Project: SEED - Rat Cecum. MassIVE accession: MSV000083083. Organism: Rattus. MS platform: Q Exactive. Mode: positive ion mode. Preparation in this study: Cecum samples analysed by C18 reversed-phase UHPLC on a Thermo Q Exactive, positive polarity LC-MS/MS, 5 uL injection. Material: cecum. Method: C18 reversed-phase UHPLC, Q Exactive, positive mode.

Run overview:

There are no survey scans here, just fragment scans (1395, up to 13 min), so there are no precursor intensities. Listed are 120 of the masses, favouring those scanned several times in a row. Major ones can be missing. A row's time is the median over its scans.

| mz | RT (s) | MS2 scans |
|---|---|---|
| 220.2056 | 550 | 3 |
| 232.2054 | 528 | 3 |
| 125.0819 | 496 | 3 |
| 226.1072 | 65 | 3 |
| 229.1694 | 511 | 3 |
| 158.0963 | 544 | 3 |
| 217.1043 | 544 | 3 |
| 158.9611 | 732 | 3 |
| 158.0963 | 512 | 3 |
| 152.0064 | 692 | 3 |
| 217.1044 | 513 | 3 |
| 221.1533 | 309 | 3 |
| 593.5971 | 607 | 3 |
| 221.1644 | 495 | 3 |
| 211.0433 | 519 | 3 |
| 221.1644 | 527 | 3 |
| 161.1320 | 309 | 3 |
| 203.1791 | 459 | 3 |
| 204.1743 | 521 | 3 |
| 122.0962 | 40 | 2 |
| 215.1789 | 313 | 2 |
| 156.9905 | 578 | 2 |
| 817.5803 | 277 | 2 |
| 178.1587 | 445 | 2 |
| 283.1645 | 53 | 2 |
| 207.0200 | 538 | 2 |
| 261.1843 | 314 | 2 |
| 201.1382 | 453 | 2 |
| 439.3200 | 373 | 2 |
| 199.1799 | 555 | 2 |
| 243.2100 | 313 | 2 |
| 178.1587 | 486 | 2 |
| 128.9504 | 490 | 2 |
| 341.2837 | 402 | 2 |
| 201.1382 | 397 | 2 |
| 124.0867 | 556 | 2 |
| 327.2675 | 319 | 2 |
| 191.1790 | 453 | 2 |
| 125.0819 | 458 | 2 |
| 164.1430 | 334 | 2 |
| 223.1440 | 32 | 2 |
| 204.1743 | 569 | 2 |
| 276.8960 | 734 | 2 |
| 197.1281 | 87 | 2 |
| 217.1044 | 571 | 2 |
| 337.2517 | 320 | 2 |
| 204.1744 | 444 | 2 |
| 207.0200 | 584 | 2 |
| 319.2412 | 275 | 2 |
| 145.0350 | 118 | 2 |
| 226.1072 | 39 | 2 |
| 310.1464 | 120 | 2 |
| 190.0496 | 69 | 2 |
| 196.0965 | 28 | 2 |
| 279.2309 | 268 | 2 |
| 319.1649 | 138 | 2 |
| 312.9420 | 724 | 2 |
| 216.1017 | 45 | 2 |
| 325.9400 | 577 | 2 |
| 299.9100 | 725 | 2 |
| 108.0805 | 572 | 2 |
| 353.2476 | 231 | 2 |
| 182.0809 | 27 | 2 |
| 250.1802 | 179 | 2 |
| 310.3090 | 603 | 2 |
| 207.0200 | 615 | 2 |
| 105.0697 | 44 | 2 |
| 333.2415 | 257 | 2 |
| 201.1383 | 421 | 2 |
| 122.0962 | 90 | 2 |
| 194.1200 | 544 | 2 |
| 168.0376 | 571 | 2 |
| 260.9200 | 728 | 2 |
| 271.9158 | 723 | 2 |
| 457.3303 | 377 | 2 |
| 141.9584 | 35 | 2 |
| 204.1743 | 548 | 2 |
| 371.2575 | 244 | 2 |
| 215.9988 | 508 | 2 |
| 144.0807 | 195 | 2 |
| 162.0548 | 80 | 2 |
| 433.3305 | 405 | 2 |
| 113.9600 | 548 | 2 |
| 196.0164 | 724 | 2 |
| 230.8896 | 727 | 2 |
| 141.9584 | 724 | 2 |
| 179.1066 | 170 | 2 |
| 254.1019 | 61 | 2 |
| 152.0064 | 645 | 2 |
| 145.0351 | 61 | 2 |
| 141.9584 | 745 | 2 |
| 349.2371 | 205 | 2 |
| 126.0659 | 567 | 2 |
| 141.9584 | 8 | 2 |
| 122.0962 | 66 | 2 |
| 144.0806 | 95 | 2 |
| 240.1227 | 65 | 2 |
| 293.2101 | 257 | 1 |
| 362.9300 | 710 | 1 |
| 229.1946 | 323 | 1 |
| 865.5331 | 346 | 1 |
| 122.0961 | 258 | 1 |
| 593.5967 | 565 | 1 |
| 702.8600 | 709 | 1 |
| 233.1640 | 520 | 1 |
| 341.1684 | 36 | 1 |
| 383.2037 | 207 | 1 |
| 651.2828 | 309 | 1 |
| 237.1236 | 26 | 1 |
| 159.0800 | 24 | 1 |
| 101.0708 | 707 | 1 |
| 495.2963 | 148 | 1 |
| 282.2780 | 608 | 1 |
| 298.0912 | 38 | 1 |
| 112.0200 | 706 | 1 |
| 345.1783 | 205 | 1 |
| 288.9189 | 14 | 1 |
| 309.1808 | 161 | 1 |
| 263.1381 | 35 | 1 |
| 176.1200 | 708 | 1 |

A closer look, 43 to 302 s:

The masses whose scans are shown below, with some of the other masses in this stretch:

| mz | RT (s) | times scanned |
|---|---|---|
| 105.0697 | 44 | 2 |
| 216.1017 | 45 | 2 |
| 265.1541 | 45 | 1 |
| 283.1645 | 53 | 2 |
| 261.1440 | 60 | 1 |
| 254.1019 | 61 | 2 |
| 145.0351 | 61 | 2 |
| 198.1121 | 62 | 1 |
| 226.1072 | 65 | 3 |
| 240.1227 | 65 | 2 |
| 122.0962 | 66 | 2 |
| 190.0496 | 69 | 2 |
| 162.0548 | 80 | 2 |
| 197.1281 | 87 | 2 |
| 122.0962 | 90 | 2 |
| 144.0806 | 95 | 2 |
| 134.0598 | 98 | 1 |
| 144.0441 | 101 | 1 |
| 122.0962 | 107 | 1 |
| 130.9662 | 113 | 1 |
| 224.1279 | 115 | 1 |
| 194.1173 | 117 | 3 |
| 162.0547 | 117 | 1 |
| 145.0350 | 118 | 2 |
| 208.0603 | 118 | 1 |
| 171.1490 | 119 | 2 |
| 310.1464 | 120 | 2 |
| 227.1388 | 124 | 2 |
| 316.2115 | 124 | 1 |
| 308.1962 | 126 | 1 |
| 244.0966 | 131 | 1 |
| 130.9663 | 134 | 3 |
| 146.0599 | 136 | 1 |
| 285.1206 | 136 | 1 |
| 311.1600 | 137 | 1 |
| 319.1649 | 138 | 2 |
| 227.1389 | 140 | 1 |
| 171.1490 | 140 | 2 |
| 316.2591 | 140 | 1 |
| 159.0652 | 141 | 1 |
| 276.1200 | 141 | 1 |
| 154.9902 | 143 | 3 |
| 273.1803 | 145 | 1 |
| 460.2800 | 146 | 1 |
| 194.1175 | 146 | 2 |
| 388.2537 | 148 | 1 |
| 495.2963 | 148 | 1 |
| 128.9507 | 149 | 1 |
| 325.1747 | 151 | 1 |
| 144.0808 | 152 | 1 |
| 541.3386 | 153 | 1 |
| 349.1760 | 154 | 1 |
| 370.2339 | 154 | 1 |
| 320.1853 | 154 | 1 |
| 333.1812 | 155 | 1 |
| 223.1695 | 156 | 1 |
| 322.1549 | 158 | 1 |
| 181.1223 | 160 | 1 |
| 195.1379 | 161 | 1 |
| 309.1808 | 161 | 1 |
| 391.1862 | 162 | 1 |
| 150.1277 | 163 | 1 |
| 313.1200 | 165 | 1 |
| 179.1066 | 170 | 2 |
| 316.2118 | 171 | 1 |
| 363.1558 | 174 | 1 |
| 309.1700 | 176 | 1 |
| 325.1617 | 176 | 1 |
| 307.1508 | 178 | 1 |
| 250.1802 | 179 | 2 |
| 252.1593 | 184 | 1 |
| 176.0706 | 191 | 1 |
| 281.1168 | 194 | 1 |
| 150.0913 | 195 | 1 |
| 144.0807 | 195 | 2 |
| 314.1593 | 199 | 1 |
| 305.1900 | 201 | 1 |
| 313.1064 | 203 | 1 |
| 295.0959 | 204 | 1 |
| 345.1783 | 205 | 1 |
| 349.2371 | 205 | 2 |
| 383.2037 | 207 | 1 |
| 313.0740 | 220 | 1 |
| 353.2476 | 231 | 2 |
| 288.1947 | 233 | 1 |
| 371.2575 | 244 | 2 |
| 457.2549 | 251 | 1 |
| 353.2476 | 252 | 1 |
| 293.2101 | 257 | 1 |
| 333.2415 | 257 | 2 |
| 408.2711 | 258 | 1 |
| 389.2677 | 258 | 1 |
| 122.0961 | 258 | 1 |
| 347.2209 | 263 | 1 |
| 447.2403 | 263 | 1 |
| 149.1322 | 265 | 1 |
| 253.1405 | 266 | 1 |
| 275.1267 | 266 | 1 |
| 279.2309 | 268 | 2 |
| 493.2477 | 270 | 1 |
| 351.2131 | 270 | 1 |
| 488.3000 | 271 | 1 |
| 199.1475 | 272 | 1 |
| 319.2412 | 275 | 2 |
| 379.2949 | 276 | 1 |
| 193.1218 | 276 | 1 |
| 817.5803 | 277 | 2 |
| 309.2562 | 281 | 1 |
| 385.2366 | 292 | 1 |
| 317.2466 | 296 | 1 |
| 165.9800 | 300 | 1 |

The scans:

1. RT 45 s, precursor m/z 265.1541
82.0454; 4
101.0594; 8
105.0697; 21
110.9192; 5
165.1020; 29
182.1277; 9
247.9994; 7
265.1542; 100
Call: Ion formula probably C14H21N2O3+.
Peak assignments:
101.0594: C5H9O2+
105.0697: C8H9+
165.1020: C9H13N2O+
265.1542: precursor

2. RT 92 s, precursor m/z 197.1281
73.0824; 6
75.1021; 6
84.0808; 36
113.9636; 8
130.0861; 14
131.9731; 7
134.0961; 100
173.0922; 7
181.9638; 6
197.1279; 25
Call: [M+H]+ of C10H16N2O2; best candidate, uncertain: alpha-Amino-1H-pyrrole-1-hexanoic acid, NC(CCCCn1cccc1)C(=O)O. Likely class: Carboxylic acids and derivatives.
Chance of each structure for C10H16N2O2 [M+H]+:
alpha-Amino-1H-pyrrole-1-hexanoic acid, NC(CCCCn1cccc1)C(=O)O: 70%
something else: 30%
Peak assignments:
84.0808: C5H10N+
130.0861: C6H12NO2+ (loss of C4H5N)
134.0961: C9H12N+ (loss of CH5NO2)
197.1279: precursor

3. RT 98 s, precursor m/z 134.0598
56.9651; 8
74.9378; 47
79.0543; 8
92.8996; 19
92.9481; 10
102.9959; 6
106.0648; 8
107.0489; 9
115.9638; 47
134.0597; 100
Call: Ion formula C8H8NO+; adduct and structure open. This scan alone may not settle the call.

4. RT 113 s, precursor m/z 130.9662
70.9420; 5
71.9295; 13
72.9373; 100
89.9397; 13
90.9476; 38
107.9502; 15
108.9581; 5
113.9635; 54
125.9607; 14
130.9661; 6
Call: Likely inorganic or metal-containing ion.

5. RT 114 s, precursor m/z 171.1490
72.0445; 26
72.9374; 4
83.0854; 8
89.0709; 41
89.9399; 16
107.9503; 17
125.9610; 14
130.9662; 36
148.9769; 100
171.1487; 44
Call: Ion formula probably C9H19N2O+. Some main peaks are unassigned, so the spectrum may be mixed.

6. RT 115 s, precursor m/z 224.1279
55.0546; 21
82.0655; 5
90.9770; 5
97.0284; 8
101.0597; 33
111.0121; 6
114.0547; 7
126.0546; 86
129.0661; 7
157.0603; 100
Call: Ion formula probably C12H18NO3+. Another ion of the same compound would help confirm this.
Peak assignments:
55.0546: C4H7+
82.0655: C5H8N+
97.0284: C5H5O2+
101.0597: C5H9O2+
114.0547: C5H8NO2+
126.0546: C6H8NO2+ (loss of C6H10O)

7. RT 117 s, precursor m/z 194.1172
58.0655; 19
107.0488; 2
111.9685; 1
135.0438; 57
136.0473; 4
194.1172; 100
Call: [M]+ of C11H16NO2; best candidate, uncertain: (4-carboxyphenyl)methyl-trimethylazanium, C[N+](C)(C)Cc1ccc(C(=O)O)cc1.
Chance of each structure for C11H16NO2 [M]+:
(4-carboxyphenyl)methyl-trimethylazanium, C[N+](C)(C)Cc1ccc(C(=O)O)cc1: 58%
(3-carboxyphenyl)methyl-trimethylazanium, C[N+](C)(C)Cc1cccc(C(=O)O)c1: 6%
something else: 36%
Peak assignments:
58.0655: C3H8N+
135.0438: C8H7O2+ (loss of C3H9N)
194.1172: precursor

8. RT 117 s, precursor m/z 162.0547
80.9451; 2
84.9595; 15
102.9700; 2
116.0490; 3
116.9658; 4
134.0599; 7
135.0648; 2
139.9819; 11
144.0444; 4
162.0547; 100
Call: Ion formula probably C9H8NO2+.

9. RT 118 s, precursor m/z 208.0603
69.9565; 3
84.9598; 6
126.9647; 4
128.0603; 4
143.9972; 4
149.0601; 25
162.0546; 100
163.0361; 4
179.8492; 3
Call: C10H10NO4+; most likely C10H9NO4 as [M+H]+. No structure assigned.
Peak assignments:
149.0601: C9H9O2+ (loss of CHNO2)
162.0546: C9H8NO2+ (loss of CH2O2)

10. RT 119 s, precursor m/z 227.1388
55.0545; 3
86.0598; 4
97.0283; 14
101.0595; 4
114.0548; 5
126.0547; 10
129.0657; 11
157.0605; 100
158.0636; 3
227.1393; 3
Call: [M+H]+ of C11H18N2O3; best candidate, uncertain: pentobarbital, CCCC(C)C1(CC)C(=O)NC(=O)NC1=O.
Chance of each structure for C11H18N2O3 [M+H]+:
pentobarbital, CCCC(C)C1(CC)C(=O)NC(=O)NC1=O: 62%
Amobarbital, CCC1(CCC(C)C)C(=O)N=C(O)NC1=O: 14%
5-ethyl-5-pentan-3-yl-1,3-diazinane-2,4,6-trione, CCC(CC)C1(CC)C(=O)NC(=O)NC1=O: 8%
something else: 16%
Peak assignments:
97.0283: C5H5O2+
101.0595: C5H9O2+
114.0548: C5H8NO2+
126.0547: C6H8NO2+
129.0657: C5H9N2O2+ (loss of C6H10O)
157.0605: C6H9N2O3+ (loss of C5H10)
227.1393: precursor

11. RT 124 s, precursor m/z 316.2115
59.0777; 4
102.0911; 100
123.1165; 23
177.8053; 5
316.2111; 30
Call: C16H30NO5+; most likely C16H29NO5 as [M+H]+. No structure assigned. This scan alone may not settle the call.
Peak assignments:
102.0911: C5H12NO+
123.1165: C9H15+
316.2111: precursor

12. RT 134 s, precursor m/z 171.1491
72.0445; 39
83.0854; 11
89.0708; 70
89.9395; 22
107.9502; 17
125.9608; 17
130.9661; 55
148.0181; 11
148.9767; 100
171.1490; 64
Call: Ion formula probably C9H19N2O+. Some main peaks are unassigned, so the spectrum may be mixed.

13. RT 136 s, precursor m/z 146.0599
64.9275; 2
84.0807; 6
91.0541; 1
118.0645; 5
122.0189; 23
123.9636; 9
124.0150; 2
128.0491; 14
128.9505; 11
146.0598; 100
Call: Ion formula C9H8NO+; adduct and structure open.

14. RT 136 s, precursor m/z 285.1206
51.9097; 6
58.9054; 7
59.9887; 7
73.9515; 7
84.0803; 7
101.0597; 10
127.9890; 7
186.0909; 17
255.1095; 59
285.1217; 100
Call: C14H18N2NaO3+; most likely C14H18N2O3 as [M+Na]+. No structure assigned. This scan alone may not settle the call.
Peak assignments:
84.0803: C5H10N+
101.0597: C5H9O2+
186.0909: C12H12NO+ (loss of C2H6NNaO2)
255.1095: C13H16N2NaO2+ (loss of CH2O)
285.1217: precursor

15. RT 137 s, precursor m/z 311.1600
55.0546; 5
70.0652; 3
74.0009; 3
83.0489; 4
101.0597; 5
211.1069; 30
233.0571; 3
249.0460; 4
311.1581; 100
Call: Ion formula probably C15H23N2O5+. This scan alone may not settle the call.
Peak assignments:
55.0546: C4H7+
70.0652: C4H8N+
83.0489: C5H7O+
101.0597: C5H9O2+
211.1069: C10H15N2O3+
311.1581: precursor

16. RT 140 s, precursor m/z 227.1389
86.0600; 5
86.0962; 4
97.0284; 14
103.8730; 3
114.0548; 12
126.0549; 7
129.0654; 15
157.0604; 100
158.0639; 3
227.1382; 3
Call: [M+H]+ of C11H18N2O3; best candidate, uncertain: pentobarbital, CCCC(C)C1(CC)C(=O)NC(=O)NC1=O.
Chance of each structure for C11H18N2O3 [M+H]+:
pentobarbital, CCCC(C)C1(CC)C(=O)NC(=O)NC1=O: 61%
Amobarbital, CCC1(CCC(C)C)C(=O)N=C(O)NC1=O: 14%
5-ethyl-5-pentan-3-yl-1,3-diazinane-2,4,6-trione, CCC(CC)C1(CC)C(=O)NC(=O)NC1=O: 8%
something else: 17%
Peak assignments:
86.0600: C4H8NO+
97.0284: C5H5O2+
114.0548: C5H8NO2+
126.0549: C6H8NO2+
129.0654: C5H9N2O2+ (loss of C6H10O)
157.0604: C6H9N2O3+ (loss of C5H10)
227.1382: precursor

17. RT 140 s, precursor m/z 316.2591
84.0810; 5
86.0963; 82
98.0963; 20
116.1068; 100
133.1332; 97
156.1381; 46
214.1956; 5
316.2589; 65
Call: Tentative formulas, best first: C16H34N3O3+, score 0.84. Top candidate: [M+H]+ of C16H33N3O3. Assuming C16H34N3O3+: peaks explained: 156.1381 C9H18NO+, 133.1332 C6H17N2O+, 116.1068 C6H14NO+, 98.0963 C6H12N+, 86.0963 C5H12N+, 84.0810 C5H10N+. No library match.

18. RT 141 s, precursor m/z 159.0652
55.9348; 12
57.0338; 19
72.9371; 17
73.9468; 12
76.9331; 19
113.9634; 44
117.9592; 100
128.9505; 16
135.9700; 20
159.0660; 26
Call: Ion formula probably C7H11O4+. This scan alone may not settle the call.

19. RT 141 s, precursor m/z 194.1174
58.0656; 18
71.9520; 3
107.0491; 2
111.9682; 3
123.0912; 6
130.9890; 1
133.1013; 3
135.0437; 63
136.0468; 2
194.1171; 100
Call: [M]+ of C11H16NO2; best candidate, uncertain: (4-carboxyphenyl)methyl-trimethylazanium, C[N+](C)(C)Cc1ccc(C(=O)O)cc1.
Chance of each structure for C11H16NO2 [M]+:
(4-carboxyphenyl)methyl-trimethylazanium, C[N+](C)(C)Cc1ccc(C(=O)O)cc1: 57%
(3-carboxyphenyl)methyl-trimethylazanium, C[N+](C)(C)Cc1cccc(C(=O)O)c1: 6%
something else: 37%
Peak assignments:
58.0656: C3H8N+
133.1013: C10H13+ (loss of CH3NO2)
135.0437: C8H7O2+ (loss of C3H9N)
194.1171: precursor

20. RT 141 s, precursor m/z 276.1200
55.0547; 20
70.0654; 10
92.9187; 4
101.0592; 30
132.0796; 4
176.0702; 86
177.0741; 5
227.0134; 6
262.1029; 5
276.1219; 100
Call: C15H18NO4+; most likely C15H17NO4 as [M+H]+. No structure assigned.
Peak assignments:
55.0547: C4H7+
70.0654: C4H8N+
101.0592: C5H9O2+
176.0702: C10H10NO2+
276.1219: precursor

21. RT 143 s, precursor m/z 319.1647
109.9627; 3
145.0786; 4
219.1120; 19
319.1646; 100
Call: C17H23N2O4+; most likely C17H22N2O4 as [M+H]+. No structure assigned.
Peak assignments:
219.1120: C12H15N2O2+
319.1646: precursor

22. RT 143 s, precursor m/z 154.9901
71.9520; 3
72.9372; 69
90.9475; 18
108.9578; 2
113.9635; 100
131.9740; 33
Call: Likely inorganic or metal-containing ion.

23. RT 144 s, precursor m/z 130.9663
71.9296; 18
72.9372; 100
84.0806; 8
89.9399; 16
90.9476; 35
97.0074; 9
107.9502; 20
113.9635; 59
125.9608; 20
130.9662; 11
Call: Likely inorganic or metal-containing ion.

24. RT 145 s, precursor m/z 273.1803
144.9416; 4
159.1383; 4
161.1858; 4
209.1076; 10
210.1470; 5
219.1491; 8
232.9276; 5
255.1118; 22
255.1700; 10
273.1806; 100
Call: Ion formula probably C13H25N2O4+. This scan alone may not settle the call.

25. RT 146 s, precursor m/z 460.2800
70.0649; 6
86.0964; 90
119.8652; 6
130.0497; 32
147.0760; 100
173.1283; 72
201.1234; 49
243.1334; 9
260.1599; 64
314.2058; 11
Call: Tentative formulas, best first: C25H38N3O5+, score 0.71. Top candidate: [M+H]+ of C25H37N3O5. Assuming C25H38N3O5+: fragment formulas: 314.2058 C15H28N3O4+, 260.1599 C11H22N3O4+, 243.1334 C11H19N2O4+, 201.1234 C9H17N2O3+, 173.1283 C8H17N2O2+, 147.0760 C5H11N2O3+, 130.0497 C5H8NO3+, 86.0964 C5H12N+, 70.0649 C4H8N+. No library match.

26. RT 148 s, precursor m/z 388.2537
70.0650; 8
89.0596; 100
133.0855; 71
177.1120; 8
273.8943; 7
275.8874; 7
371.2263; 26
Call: Likely Octaethylene glycol, OCCOCCOCCOCCOCCOCCOCCOCCO (C16H34O9, [M+NH4]+). Likely class: Organooxygen compounds.
Chance of each structure for C16H34O9 [M+NH4]+:
Octaethylene glycol, OCCOCCOCCOCCOCCOCCOCCOCCO: 80%
something else: 20%
Peak assignments:
89.0596: C4H9O2+ (*CCOCCO)
133.0855: C6H13O3+ (*CCOCCOCCO)
177.1120: C8H17O4+ (*CCOCCOCCOCCO)
371.2263: C16H35O9+ (loss of NH3)

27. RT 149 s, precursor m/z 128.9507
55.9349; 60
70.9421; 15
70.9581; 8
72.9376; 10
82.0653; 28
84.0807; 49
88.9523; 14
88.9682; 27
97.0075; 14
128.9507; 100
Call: Likely inorganic or metal-containing ion.

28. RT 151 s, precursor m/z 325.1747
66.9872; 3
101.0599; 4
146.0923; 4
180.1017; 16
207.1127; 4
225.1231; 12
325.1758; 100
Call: Ion formula probably C16H25N2O5+. This scan alone may not settle the call.
Peak assignments:
101.0599: C5H9O2+
180.1017: C10H14NO2+
207.1127: C11H15N2O2+
225.1231: C11H17N2O3+
325.1758: precursor

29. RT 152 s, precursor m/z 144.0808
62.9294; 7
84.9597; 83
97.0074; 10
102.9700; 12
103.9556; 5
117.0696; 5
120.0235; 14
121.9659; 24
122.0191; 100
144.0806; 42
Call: Ion formula probably C10H10N+. This spectrum alone may not be enough to confirm it. Some main peaks are unassigned, so the spectrum may be mixed.

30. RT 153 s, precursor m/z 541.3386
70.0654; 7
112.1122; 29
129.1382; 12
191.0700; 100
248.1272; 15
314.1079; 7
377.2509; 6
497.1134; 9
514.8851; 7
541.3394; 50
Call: C30H45N4O5+; most likely C30H44N4O5 as [M+H]+. No structure assigned. This scan alone may not settle the call.
Peak assignments:
70.0654: C4H8N+
112.1122: C7H14N+
129.1382: C7H17N2+
191.0700: C11H11O3+
248.1272: C14H18NO3+
541.3394: precursor

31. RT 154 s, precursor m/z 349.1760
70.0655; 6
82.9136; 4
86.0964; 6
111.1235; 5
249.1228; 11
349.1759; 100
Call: Ion formula probably C18H25N2O5+. This scan alone may not settle the call.
Peak assignments:
70.0655: C4H8N+
86.0964: C5H12N+
249.1228: C13H17N2O3+
349.1759: precursor

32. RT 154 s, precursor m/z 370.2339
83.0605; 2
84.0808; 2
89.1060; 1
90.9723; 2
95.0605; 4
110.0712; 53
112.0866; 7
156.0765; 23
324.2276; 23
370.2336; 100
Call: Ion formula probably C18H32N3O5+. Likely class: Carboxylic acids and derivatives.
Peak assignments:
95.0605: C5H7N2+
110.0712: C5H8N3+
112.0866: C5H10N3+
156.0765: C6H10N3O2+
324.2276: C17H30N3O3+ (loss of CH2O2)
370.2336: precursor

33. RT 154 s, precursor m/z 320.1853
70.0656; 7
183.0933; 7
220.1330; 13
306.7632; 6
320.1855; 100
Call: C18H26NO4+; most likely C18H25NO4 as [M+H]+. No structure assigned.
Chance of each structure for C18H25NO4 [M+H]+:
COC(=O)C(c1ccccc1)C1CCCN1C(=O)OC(C)(C)C: 24%
Cc1ccc2c(c1)OC(C1CCCN1C(=O)OC(C)(C)C)CO2: 9%
Cc1ccc(CC2(C(=O)O)CCCN2C(=O)OC(C)(C)C)cc1: 5%
something else: 62%
Peak assignments:
70.0656: C4H8N+
220.1330: C13H18NO2+
320.1855: precursor

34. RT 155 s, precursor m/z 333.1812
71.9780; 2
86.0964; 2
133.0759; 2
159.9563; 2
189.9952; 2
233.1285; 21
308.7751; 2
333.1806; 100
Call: Ion formula probably C18H25N2O4+. This scan alone may not settle the call.
Peak assignments:
86.0964: C5H12N+
133.0759: C8H9N2+
233.1285: C13H17N2O2+
333.1806: precursor

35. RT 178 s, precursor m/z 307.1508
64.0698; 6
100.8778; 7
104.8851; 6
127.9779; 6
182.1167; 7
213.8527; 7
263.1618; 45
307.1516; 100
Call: Ion formula probably C15H24NaO5+.
Peak assignments:
263.1618: C14H24NaO3+ (loss of CO2)
307.1516: precursor

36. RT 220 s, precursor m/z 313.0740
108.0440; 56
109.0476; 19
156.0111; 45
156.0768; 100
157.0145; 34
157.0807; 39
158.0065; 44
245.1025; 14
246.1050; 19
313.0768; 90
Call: Low-mass fragments fit 156.0768 C6H10N3O2+, 108.0440 C6H6NO+. No confident formula. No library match.

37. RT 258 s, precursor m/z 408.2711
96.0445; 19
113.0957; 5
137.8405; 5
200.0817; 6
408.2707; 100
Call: Ion formula probably C21H39NNaO5+. This scan alone may not settle the call.
Peak assignments:
96.0445: C5H6NO+
113.0957: C7H13O+
408.2707: precursor

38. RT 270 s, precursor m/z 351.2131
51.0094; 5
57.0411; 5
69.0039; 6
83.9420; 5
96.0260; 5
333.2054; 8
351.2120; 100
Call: Ion formula probably C18H32NaO5+. This scan alone may not settle the call.

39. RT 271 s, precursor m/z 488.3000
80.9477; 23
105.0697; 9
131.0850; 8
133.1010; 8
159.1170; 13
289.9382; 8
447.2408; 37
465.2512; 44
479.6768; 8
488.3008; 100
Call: Ion formula probably C28H42NO6+. This scan alone may not settle the call.

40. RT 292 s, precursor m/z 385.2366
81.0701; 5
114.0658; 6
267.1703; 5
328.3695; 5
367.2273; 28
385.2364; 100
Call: Ion formula probably C24H33O4+.
Chance of each structure for C24H32O4 [M+H]+:
CC12CCC(=O)CC1CCC1C2CCC2(C)C(c3ccc(=O)oc3)CCC12O: 12%
something else: 88%
Peak assignments:
81.0701: C6H9+
367.2273: C24H31O3+ (loss of H2O)
385.2364: precursor

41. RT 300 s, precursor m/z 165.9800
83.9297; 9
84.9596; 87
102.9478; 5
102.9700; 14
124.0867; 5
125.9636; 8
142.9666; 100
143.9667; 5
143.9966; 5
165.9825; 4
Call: Likely inorganic or metal-containing ion.

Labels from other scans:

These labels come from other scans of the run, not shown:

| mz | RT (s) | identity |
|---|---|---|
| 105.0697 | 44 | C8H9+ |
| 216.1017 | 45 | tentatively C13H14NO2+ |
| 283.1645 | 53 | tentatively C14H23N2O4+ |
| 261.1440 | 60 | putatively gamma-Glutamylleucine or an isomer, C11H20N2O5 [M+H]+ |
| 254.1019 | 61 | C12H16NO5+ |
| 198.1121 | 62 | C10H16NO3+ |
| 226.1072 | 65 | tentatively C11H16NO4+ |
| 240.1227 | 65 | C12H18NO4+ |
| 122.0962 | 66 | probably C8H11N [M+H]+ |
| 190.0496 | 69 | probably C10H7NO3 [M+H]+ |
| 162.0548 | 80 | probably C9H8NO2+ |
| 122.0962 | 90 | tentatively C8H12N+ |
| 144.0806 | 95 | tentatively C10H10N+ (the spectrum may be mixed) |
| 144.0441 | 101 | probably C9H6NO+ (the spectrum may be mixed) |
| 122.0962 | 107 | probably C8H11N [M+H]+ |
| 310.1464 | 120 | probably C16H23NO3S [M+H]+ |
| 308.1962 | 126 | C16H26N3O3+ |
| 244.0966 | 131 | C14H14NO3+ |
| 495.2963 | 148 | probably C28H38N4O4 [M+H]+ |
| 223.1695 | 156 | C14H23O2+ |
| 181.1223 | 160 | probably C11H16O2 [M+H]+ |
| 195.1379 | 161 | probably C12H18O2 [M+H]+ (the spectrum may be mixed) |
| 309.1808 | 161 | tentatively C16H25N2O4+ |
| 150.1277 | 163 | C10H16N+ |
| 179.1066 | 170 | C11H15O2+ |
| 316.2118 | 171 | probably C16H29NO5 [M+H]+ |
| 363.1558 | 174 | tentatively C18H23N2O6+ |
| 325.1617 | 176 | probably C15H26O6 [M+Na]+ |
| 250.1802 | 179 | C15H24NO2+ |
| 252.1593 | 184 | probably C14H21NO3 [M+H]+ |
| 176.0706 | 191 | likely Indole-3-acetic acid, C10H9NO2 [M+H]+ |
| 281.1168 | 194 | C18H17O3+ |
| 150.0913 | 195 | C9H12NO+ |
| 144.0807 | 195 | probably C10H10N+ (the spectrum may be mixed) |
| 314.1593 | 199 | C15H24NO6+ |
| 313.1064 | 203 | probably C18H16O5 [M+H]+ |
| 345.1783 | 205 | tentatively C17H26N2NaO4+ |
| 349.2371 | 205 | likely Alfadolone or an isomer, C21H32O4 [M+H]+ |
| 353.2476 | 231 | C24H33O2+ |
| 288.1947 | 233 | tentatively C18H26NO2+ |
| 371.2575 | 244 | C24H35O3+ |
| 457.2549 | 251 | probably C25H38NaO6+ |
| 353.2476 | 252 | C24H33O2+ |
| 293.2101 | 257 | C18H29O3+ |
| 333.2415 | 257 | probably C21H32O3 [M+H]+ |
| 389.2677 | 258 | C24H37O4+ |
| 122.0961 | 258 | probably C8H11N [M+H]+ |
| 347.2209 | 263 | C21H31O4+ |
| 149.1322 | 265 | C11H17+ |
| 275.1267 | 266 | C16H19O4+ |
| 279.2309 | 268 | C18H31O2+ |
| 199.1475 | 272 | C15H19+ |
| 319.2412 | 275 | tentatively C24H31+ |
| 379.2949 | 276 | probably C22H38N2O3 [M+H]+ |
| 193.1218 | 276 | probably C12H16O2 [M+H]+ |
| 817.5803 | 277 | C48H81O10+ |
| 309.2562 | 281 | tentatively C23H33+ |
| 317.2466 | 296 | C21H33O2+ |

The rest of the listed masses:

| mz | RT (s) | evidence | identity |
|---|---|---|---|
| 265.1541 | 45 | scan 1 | tentatively C14H21N2O3+ |
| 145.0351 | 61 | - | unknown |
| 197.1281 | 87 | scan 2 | tentatively alpha-Amino-1H-pyrrole-1-hexanoic acid, C10H16N2O2 [M+H]+ |
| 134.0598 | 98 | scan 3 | probably C8H8NO+ |
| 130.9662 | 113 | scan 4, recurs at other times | probably an inorganic or metal-containing ion (perhaps background, or a peak's tail) |
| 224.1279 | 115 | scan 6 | tentatively C12H18NO3+ |
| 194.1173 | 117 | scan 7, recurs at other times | tentatively (4-carboxyphenyl)methyl-trimethylazanium, C11H16NO2 [M]+, usually a lab contaminant (perhaps background, or a peak's tail) |
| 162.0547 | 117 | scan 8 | tentatively C9H8NO2+ |
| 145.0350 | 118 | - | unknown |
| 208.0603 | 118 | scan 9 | probably C10H9NO4 [M+H]+ |
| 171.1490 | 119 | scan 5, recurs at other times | tentatively C9H19N2O+ (the spectrum may be mixed) (perhaps background, or a peak's tail) |
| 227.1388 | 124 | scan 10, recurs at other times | tentatively pentobarbital, C11H18N2O3 [M+H]+ (perhaps background, or a peak's tail) |
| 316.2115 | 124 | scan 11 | probably C16H29NO5 [M+H]+ |
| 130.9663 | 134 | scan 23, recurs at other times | probably an inorganic or metal-containing ion (perhaps background, or a peak's tail) |
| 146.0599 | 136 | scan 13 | probably C9H8NO+ |
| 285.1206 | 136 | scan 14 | probably C14H18N2O3 [M+Na]+ |
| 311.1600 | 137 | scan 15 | tentatively C15H23N2O5+ |
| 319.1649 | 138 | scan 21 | probably C17H22N2O4 [M+H]+ |
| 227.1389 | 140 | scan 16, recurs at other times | tentatively pentobarbital, C11H18N2O3 [M+H]+ (perhaps background, or a peak's tail) |
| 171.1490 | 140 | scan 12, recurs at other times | tentatively C9H19N2O+ (the spectrum may be mixed) (perhaps background, or a peak's tail) |
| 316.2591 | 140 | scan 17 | unknown |
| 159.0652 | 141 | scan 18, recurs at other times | tentatively C7H11O4+ (perhaps background, or a peak's tail) |
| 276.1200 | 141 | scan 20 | probably C15H17NO4 [M+H]+ |
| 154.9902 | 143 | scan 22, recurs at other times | probably an inorganic or metal-containing ion (perhaps background, or a peak's tail) |
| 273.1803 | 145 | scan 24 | tentatively C13H25N2O4+ |
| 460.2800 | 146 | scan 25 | unknown |
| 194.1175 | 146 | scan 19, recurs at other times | tentatively (4-carboxyphenyl)methyl-trimethylazanium, C11H16NO2 [M]+, usually a lab contaminant (perhaps background, or a peak's tail) |
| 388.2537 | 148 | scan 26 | likely Octaethylene glycol, C16H34O9 [M+NH4]+, usually a lab contaminant |
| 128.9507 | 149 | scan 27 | probably an inorganic or metal-containing ion |
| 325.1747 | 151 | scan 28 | tentatively C16H25N2O5+ |
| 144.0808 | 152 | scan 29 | tentatively C10H10N+ (the spectrum may be mixed) |
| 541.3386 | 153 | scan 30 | probably C30H44N4O5 [M+H]+ |
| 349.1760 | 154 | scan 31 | tentatively C18H25N2O5+ |
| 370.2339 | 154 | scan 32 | tentatively C18H32N3O5+ |
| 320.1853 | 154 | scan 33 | probably C18H25NO4 [M+H]+ |
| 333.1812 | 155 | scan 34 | tentatively C18H25N2O4+ |
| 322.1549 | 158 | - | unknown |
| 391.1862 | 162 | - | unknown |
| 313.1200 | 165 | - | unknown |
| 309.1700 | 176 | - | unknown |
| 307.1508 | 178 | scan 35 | tentatively C15H24NaO5+ |
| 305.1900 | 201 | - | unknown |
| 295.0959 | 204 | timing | probably [M+H-H2O]+ of the molecule that gives 313.1064 (C18H16O5) |
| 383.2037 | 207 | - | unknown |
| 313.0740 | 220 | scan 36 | unknown |
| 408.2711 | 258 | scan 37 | tentatively C21H39NNaO5+ |
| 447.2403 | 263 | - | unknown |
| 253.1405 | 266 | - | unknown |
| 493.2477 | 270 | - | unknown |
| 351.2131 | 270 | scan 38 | tentatively C18H32NaO5+ |
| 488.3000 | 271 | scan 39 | tentatively C28H42NO6+ |
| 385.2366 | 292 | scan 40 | tentatively C24H33O4+ |
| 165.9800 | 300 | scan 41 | probably an inorganic or metal-containing ion |

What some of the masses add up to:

- At 203 s, 2 masses probably come from one molecule, C18H16O5: 313.1064 [M+H]+ and 295.0959 [M+H-H2O]+.